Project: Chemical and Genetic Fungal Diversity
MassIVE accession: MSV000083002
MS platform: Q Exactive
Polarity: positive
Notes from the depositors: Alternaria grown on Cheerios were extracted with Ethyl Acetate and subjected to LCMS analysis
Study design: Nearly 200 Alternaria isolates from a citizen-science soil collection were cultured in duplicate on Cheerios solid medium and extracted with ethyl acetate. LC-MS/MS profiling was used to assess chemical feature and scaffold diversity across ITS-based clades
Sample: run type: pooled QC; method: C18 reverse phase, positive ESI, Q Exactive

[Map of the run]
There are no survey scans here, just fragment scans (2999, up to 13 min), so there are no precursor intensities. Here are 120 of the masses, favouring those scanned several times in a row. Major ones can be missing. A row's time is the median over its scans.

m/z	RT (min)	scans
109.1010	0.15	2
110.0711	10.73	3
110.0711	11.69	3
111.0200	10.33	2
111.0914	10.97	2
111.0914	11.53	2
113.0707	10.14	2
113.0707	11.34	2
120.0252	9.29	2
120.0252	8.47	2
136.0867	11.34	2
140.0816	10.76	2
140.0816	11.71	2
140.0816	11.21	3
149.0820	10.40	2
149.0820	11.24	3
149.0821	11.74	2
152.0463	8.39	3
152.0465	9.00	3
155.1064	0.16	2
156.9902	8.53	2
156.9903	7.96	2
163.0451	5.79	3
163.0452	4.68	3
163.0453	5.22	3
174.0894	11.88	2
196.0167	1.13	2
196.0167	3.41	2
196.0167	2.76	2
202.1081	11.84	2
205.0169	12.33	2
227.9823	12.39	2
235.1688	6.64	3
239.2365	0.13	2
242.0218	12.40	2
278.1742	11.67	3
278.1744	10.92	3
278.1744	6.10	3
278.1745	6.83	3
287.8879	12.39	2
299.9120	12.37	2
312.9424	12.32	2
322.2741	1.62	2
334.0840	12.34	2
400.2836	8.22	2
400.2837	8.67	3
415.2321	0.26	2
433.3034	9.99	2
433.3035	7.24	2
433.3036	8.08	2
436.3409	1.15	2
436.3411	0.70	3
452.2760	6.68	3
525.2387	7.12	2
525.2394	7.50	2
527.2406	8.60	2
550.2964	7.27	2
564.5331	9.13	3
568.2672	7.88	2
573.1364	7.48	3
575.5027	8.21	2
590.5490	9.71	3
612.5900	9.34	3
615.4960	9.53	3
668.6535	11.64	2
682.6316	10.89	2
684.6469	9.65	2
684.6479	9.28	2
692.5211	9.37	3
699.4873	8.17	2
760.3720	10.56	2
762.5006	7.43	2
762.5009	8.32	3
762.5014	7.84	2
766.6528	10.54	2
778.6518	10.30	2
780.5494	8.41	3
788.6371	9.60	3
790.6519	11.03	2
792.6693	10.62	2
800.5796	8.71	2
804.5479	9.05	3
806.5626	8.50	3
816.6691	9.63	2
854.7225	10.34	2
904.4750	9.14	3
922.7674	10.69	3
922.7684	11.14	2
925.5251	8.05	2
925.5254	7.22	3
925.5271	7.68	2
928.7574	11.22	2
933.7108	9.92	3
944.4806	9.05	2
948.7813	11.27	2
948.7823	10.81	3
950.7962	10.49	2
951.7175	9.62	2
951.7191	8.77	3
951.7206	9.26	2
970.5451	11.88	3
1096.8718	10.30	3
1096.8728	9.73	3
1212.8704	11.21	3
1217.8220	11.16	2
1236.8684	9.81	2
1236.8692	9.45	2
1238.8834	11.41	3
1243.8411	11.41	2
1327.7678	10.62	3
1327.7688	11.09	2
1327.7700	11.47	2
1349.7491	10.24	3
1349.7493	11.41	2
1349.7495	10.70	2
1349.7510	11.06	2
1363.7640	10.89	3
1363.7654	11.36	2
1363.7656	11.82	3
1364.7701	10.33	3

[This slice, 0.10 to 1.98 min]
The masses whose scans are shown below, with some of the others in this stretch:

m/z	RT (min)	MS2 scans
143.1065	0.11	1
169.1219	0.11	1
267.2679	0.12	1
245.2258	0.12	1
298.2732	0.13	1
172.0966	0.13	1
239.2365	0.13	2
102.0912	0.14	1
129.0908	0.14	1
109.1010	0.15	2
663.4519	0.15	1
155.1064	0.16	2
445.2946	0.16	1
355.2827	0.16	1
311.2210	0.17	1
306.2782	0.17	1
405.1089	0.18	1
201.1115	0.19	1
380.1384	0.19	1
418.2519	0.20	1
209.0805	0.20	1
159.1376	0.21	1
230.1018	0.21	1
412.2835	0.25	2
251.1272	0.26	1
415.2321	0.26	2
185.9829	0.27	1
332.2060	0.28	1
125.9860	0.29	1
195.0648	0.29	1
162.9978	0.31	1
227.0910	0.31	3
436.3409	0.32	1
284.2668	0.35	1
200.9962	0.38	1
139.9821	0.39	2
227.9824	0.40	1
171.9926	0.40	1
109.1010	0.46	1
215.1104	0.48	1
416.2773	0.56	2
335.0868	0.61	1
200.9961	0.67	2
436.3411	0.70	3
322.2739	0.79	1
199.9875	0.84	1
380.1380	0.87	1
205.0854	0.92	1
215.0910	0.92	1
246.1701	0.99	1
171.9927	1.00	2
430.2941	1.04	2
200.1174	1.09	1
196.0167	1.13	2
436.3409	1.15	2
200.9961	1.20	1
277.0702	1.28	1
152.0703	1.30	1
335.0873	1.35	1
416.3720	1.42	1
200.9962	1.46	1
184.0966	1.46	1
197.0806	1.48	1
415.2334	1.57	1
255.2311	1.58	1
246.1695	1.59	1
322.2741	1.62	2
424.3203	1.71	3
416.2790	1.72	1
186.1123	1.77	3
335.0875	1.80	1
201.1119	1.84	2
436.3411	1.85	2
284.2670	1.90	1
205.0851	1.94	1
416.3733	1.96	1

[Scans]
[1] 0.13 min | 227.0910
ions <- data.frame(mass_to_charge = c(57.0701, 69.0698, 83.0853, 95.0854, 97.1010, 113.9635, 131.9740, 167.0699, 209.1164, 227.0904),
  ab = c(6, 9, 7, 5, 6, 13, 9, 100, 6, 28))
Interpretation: C11H15O5+; most likely C11H14O5 as [M+H]+. No structure assigned. (p = 0.75)

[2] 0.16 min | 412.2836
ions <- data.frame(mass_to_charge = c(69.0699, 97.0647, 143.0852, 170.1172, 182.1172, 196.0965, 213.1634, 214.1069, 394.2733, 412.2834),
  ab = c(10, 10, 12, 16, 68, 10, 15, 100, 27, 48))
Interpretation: Ion formula C26H38NO3+; adduct and structure open. (p = 0.99) Likely class: Prenol lipids.

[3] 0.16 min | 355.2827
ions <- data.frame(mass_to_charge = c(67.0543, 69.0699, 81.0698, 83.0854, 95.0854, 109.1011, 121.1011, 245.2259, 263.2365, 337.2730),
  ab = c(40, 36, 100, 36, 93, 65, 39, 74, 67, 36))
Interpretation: Peaks explained: 245.2259 C18H29+, 95.0854 C7H11+, 81.0698 C6H9+. C21H39O4+; most likely C21H38O4 as [M+H]+. No structure assigned. (p = 0.96)

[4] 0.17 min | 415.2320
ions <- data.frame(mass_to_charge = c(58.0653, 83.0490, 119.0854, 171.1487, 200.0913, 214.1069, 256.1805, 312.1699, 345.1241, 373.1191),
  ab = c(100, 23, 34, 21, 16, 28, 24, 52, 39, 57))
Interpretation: [M+H]+ of C22H30N4O4; a weak lead is Tentoxin, CC(C)CC1NC(=O)C(C)N(C)C(=O)CNC(=O)C(=Cc2ccccc2)N(C)C1=O or something close to it. (p = 0.68) Likely class: Carboxylic acids and derivatives.

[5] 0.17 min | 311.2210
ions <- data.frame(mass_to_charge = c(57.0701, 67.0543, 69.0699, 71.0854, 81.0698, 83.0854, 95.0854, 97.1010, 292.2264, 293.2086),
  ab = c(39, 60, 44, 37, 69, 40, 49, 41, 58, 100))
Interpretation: Ion formula C18H31O4+; adduct and structure open. (p = 1.00)

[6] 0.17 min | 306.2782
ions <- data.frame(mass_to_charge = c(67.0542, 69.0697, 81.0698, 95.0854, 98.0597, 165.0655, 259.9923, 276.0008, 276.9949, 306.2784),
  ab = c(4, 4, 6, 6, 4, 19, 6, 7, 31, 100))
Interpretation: Assigned ions: 95.0854 C7H11+, 81.0698 C6H9+, 69.0697 C5H9+. Ion formula probably C20H36NO+.

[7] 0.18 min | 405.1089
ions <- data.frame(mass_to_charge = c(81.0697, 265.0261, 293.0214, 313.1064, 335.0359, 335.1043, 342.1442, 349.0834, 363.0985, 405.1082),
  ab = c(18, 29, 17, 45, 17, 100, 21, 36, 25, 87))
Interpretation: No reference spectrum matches. Candidate ion formulas, none certain: C20H22O7P+, score 0.82; C21H22ClO6+, score 0.12. If right, neutral C20H21O7P, [M+H]+. Neutral losses: C2H2O to 363.0985. Fragments with one fitting formula: 81.0697 C6H9+.

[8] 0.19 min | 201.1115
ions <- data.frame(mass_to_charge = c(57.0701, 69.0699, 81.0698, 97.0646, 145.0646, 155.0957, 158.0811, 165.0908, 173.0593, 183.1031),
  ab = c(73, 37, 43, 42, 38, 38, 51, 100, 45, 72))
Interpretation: C10H17O4+; most likely C10H16O4 as [M+H]+. No structure assigned. (p = 0.86)

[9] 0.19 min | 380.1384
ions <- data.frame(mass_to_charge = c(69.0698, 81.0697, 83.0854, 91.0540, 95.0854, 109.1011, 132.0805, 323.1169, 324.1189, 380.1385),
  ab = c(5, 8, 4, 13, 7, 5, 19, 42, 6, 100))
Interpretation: [M+H]+ of C24H17N3O2, probably Benzomalvin B, CN1C(=O)c2ccccc2-n2c(nc3ccccc3c2=O)C1=Cc1ccccc1. (p = 0.82). Likely class: Pyrimidodiazepines.
Candidates for C24H17N3O2 [M+H]+, with the chance of each:
  Benzomalvin B, CN1C(=O)c2ccccc2-n2c(nc3ccccc3c2=O)C1=Cc1ccccc1: 0.82
  none of these: 0.18

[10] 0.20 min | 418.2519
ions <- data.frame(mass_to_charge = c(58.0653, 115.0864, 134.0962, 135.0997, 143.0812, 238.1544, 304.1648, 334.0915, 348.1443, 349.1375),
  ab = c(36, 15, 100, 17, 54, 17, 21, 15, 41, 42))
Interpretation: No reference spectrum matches. No confident formula. Fragments with one fitting formula: 143.0812 C6H11N2O2+, 134.0962 C9H12N+, 115.0864 C5H11N2O+, 58.0653 C3H8N+.

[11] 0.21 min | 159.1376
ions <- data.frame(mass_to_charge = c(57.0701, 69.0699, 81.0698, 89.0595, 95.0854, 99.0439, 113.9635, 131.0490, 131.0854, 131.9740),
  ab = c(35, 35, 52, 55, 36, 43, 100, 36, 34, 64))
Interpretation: C9H19O2+; most likely C9H18O2 as [M+H]+. No structure assigned.

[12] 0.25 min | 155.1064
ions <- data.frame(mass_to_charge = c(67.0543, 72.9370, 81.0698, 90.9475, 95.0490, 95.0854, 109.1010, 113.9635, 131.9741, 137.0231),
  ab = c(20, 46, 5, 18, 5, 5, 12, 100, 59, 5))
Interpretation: C9H15O2+; most likely C9H14O2 as [M+H]+. No structure assigned. Some main peaks are unassigned, so the spectrum may be mixed.

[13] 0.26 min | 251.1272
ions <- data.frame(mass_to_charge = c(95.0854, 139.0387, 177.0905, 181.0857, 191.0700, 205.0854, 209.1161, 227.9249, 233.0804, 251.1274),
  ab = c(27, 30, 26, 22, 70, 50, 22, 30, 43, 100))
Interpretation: C14H19O4+; most likely C14H18O4 as [M+H]+. No structure assigned. (p = 0.84)

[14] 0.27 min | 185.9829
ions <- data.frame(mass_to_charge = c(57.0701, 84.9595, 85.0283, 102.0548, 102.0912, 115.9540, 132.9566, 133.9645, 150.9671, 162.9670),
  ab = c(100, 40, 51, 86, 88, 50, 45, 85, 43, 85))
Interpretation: Reads as inorganic or metal-containing ion. A better scan would help confirm this. (p = 0.78)

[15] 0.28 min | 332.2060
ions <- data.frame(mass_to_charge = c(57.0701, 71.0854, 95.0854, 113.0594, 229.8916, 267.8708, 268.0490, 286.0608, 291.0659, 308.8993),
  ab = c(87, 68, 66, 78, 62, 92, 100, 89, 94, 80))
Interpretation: Ion formula probably C16H30NO6+. A better scan would help confirm this.

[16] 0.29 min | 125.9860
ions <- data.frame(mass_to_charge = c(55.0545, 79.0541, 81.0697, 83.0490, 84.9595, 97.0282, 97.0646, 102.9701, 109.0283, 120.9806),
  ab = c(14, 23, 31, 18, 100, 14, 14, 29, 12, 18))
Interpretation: Reads as calcium adduct ion (CaC3H4NO2+). (p = 0.67)

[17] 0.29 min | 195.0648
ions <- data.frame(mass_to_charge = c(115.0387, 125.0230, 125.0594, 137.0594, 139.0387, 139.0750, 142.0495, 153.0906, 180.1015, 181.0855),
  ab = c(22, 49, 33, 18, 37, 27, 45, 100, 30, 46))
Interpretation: C10H11O4+; most likely C10H10O4 as [M+H]+. No structure assigned. Some main peaks are unassigned, so the spectrum may be mixed.

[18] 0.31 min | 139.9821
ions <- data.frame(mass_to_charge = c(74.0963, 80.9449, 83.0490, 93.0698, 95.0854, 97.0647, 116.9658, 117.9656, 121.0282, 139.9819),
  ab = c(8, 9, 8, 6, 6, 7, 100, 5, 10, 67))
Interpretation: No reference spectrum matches. No confident formula.

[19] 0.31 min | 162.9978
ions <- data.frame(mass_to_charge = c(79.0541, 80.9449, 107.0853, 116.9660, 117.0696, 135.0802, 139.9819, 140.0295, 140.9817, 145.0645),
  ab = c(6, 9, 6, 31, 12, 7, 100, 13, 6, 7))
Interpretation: Reads as inorganic or metal-containing ion. A better scan would help confirm this. (p = 0.78)

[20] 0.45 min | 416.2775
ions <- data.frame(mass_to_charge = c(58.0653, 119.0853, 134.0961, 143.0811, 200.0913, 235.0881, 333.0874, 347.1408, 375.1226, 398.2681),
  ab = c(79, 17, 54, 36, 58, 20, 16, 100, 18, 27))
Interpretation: C25H38NO4+; most likely C25H37NO4 as [M+H]+. No structure assigned. (p = 0.87)

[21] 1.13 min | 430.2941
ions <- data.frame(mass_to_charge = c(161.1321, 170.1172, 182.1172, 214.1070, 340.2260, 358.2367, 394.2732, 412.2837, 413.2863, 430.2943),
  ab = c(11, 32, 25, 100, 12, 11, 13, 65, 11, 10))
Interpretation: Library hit: CCC(C)c1c(O)c(C(=O)C2C3C(C)CC(C)CC3C=CC2C2(C)OC2C)c(O)n1C; C26H39NO4; [M+H]+.

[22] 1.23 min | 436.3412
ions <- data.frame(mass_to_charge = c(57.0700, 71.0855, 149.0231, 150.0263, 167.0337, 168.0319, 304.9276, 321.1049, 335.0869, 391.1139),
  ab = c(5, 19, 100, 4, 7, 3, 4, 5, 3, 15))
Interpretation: Peaks explained: 167.0337 C8H7O4+, 149.0231 C8H5O3+, 71.0855 C5H11+. C26H46NO4+; most likely C26H42O4 as [M+NH4]+. No structure assigned. (p = 0.91). Likely class: Benzene and substituted derivatives.
Candidates for C26H42O4 [M+NH4]+, with the chance of each:
  Dinonyl phthalate, CCCCCCCCCOC(=O)c1ccccc1C(=O)OCCCCCCCCC: 0.11
  Octyl decyl phthalate, CCCCCCCCCCOC(=O)c1ccccc1C(=O)OCCCCCCCC: 0.05
  1-O-heptyl 2-O-undecyl benzene-1,2-dicarboxylate, CCCCCCCCCCCOC(=O)c1ccccc1C(=O)OCCCCCCC: 0.04
  bis(2-ethylheptyl) benzene-1,2-dicarboxylate, CCCCCC(CC)COC(=O)c1ccccc1C(=O)OCC(CC)CCCCC: 0.03
  none of these: 0.77

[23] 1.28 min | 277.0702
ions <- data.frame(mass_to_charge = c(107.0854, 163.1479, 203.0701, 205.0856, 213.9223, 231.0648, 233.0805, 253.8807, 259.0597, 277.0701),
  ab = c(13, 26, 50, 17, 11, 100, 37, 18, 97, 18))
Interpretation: Assigned ions: 259.0597 C14H11O5+, 233.0805 C13H13O4+, 231.0648 C13H11O4+, 203.0701 C12H11O3+. C14H13O6+; most likely C14H12O6 as [M+H]+. No structure assigned. (p = 0.95)

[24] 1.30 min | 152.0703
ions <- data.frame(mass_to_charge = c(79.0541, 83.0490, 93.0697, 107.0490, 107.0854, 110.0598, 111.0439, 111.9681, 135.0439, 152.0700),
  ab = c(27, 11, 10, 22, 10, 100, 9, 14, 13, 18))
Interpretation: Ion formula C8H10NO2+; adduct and structure open. (p = 1.00)

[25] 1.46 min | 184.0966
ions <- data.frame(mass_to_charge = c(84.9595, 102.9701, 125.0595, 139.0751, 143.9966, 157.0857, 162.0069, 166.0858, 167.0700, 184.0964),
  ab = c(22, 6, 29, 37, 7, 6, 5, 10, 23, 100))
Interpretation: Assigned ions: 139.0751 C8H11O2+, 125.0595 C7H9O2+. C9H14NO3+; most likely C9H13NO3 as [M+H]+. No structure assigned. (p = 0.90).
Candidates for C9H13NO3 [M+H]+, with the chance of each:
  3-Aipta, CC(=O)C1=C(O)C(C(C)C)NC1=O: 0.19
  none of these: 0.81

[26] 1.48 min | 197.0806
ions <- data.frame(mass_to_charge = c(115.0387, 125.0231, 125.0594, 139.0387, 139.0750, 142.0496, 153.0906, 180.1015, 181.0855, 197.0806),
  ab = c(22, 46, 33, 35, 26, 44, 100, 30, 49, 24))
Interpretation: Ion formula C10H13O4+; adduct and structure open. (p = 0.99)

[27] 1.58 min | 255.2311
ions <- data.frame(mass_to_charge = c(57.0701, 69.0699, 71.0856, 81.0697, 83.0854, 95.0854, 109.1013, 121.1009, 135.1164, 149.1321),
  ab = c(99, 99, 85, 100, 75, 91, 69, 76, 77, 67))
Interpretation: Ion formula C16H31O2+; adduct and structure open. (p = 1.00) Likely class: Fatty Acyls.

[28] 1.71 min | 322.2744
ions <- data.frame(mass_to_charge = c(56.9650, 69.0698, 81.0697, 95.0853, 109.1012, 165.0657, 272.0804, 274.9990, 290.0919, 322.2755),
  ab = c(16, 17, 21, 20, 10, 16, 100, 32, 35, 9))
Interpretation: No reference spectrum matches. No confident formula. Fragments with one fitting formula: 109.1012 C8H13+, 95.0853 C7H11+, 81.0697 C6H9+, 69.0698 C5H9+.

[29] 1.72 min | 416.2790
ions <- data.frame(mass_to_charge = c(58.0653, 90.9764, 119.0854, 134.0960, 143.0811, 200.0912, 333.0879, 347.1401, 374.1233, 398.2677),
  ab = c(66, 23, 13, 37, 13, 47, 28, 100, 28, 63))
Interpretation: C25H38NO4+; most likely C25H37NO4 as [M+H]+. No structure assigned. (p = 0.86)

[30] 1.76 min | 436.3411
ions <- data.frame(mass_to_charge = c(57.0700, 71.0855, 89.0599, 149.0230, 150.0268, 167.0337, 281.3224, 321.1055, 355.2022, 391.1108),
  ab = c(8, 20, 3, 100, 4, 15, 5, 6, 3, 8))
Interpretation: C26H46NO4+; most likely C26H42O4 as [M+NH4]+. No structure assigned. (p = 0.91). Likely class: Benzene and substituted derivatives.
Candidates for C26H42O4 [M+NH4]+, with the chance of each:
  Dinonyl phthalate, CCCCCCCCCOC(=O)c1ccccc1C(=O)OCCCCCCCCC: 0.11
  Octyl decyl phthalate, CCCCCCCCCCOC(=O)c1ccccc1C(=O)OCCCCCCCC: 0.05
  1-O-heptyl 2-O-undecyl benzene-1,2-dicarboxylate, CCCCCCCCCCCOC(=O)c1ccccc1C(=O)OCCCCCCC: 0.04
  bis(2-ethylheptyl) benzene-1,2-dicarboxylate, CCCCCC(CC)COC(=O)c1ccccc1C(=O)OCC(CC)CCCCC: 0.03
  none of these: 0.77

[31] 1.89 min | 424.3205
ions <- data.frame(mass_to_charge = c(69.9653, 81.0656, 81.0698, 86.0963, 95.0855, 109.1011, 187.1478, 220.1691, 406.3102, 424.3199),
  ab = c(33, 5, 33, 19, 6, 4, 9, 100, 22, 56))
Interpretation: Ion formula probably C28H42NO2+. (p = 0.70)

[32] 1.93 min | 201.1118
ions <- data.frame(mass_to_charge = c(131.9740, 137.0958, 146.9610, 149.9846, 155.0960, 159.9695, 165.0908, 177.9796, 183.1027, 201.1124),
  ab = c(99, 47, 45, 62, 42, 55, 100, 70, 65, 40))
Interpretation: Ion formula C10H17O4+; adduct and structure open. A better scan would help confirm this.

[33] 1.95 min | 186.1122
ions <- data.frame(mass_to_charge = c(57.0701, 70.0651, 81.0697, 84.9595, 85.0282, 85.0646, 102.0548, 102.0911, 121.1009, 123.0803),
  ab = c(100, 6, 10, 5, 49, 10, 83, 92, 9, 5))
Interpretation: Assigned ions: 102.0911 C5H12NO+, 102.0548 C4H8NO2+, 85.0282 C4H5O2+, 57.0701 C4H9+. C9H16NO3+; most likely C9H15NO3 as [M+H]+. No structure assigned. (p = 0.83).
Candidates for C9H15NO3 [M+H]+, with the chance of each:
  CC(=O)CC(=O)NC(=O)CC(C)C (in silico): 0.07
  2-methyl-N-(3-oxobutanoyl)butanamide, CCC(C)C(=O)NC(=O)CC(C)=O: 0.06
  N-(3-oxobutanoyl)pentanamide, CCCCC(=O)NC(=O)CC(C)=O: 0.04
  none of these: 0.83

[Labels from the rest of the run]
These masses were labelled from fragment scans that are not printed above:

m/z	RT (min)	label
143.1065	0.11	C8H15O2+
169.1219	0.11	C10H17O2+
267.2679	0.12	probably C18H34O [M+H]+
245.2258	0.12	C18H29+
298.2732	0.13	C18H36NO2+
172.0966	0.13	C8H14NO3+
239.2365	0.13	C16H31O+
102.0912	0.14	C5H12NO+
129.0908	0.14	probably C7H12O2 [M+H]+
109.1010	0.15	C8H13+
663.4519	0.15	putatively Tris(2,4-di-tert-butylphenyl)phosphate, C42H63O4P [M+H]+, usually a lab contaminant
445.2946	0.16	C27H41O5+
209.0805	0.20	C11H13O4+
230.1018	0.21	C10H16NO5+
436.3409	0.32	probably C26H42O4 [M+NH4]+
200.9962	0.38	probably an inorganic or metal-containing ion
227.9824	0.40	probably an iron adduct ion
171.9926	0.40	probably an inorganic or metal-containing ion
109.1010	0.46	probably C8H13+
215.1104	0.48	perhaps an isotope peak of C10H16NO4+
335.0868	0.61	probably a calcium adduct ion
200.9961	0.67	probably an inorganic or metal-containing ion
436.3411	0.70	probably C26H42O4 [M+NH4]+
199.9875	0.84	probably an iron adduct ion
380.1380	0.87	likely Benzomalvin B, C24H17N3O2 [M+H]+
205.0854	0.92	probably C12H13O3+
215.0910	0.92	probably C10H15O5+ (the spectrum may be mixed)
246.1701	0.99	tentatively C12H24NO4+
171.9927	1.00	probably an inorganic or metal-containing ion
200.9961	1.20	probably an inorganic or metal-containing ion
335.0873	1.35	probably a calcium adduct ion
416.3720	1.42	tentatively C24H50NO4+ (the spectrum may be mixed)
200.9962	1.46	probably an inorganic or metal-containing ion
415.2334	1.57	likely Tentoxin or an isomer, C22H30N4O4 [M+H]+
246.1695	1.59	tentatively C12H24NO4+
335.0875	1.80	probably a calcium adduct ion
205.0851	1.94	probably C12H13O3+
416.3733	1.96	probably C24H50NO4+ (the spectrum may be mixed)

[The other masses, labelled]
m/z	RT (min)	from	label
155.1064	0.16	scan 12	probably C9H14O2 [M+H]+ (the spectrum may be mixed)
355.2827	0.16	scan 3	probably C21H38O4 [M+H]+
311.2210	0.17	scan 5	C18H31O4+
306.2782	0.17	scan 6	tentatively C20H36NO+
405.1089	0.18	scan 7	unknown
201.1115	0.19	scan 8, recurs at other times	probably C10H16O4 [M+H]+ (perhaps background, or a peak's tail)
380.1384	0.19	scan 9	likely Benzomalvin B, C24H17N3O2 [M+H]+
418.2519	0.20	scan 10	unknown
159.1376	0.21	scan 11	probably C9H18O2 [M+H]+
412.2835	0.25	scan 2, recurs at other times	C26H38NO3+ (perhaps background, or a peak's tail)
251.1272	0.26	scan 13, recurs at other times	probably C14H18O4 [M+H]+ (perhaps background, or a peak's tail)
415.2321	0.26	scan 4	tentatively Tentoxin or an isomer, C22H30N4O4 [M+H]+
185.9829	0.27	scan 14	probably an inorganic or metal-containing ion
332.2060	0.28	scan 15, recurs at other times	tentatively C16H30NO6+ (perhaps background, or a peak's tail)
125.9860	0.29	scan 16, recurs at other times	probably a calcium adduct ion (perhaps background, or a peak's tail)
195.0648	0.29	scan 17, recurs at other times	probably C10H10O4 [M+H]+ (the spectrum may be mixed) (perhaps background, or a peak's tail)
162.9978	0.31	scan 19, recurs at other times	probably an inorganic or metal-containing ion (perhaps background, or a peak's tail)
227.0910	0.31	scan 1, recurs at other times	probably C11H14O5 [M+H]+ (perhaps background, or a peak's tail)
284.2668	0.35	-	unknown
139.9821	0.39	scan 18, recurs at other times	unknown (perhaps background, or a peak's tail)
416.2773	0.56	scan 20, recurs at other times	probably C25H37NO4 [M+H]+ (perhaps background, or a peak's tail)
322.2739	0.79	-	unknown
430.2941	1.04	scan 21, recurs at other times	putatively CCC(C)c1c(O)c(C(=O)C2C3C(C)CC(C)CC3C=CC2C2(C)OC2C)c(O)n1C, C26H39NO4 [M+H]+ (perhaps background, or a peak's tail)
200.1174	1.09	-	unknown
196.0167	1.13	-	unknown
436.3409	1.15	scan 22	probably C26H42O4 [M+NH4]+
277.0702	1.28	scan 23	probably C14H12O6 [M+H]+
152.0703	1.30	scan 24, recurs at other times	C8H10NO2+ (perhaps background, or a peak's tail)
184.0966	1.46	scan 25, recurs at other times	probably C9H13NO3 [M+H]+ (perhaps background, or a peak's tail)
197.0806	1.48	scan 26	C10H13O4+
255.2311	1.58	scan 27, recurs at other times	C16H31O2+ (perhaps background, or a peak's tail)
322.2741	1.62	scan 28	unknown
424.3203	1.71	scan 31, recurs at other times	tentatively C28H42NO2+ (perhaps background, or a peak's tail)
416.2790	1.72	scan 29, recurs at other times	probably C25H37NO4 [M+H]+ (perhaps background, or a peak's tail)
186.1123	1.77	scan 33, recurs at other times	probably C9H15NO3 [M+H]+ (perhaps background, or a peak's tail)
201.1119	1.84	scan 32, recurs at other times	probably C10H17O4+ (perhaps background, or a peak's tail)
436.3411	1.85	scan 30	probably C26H42O4 [M+NH4]+
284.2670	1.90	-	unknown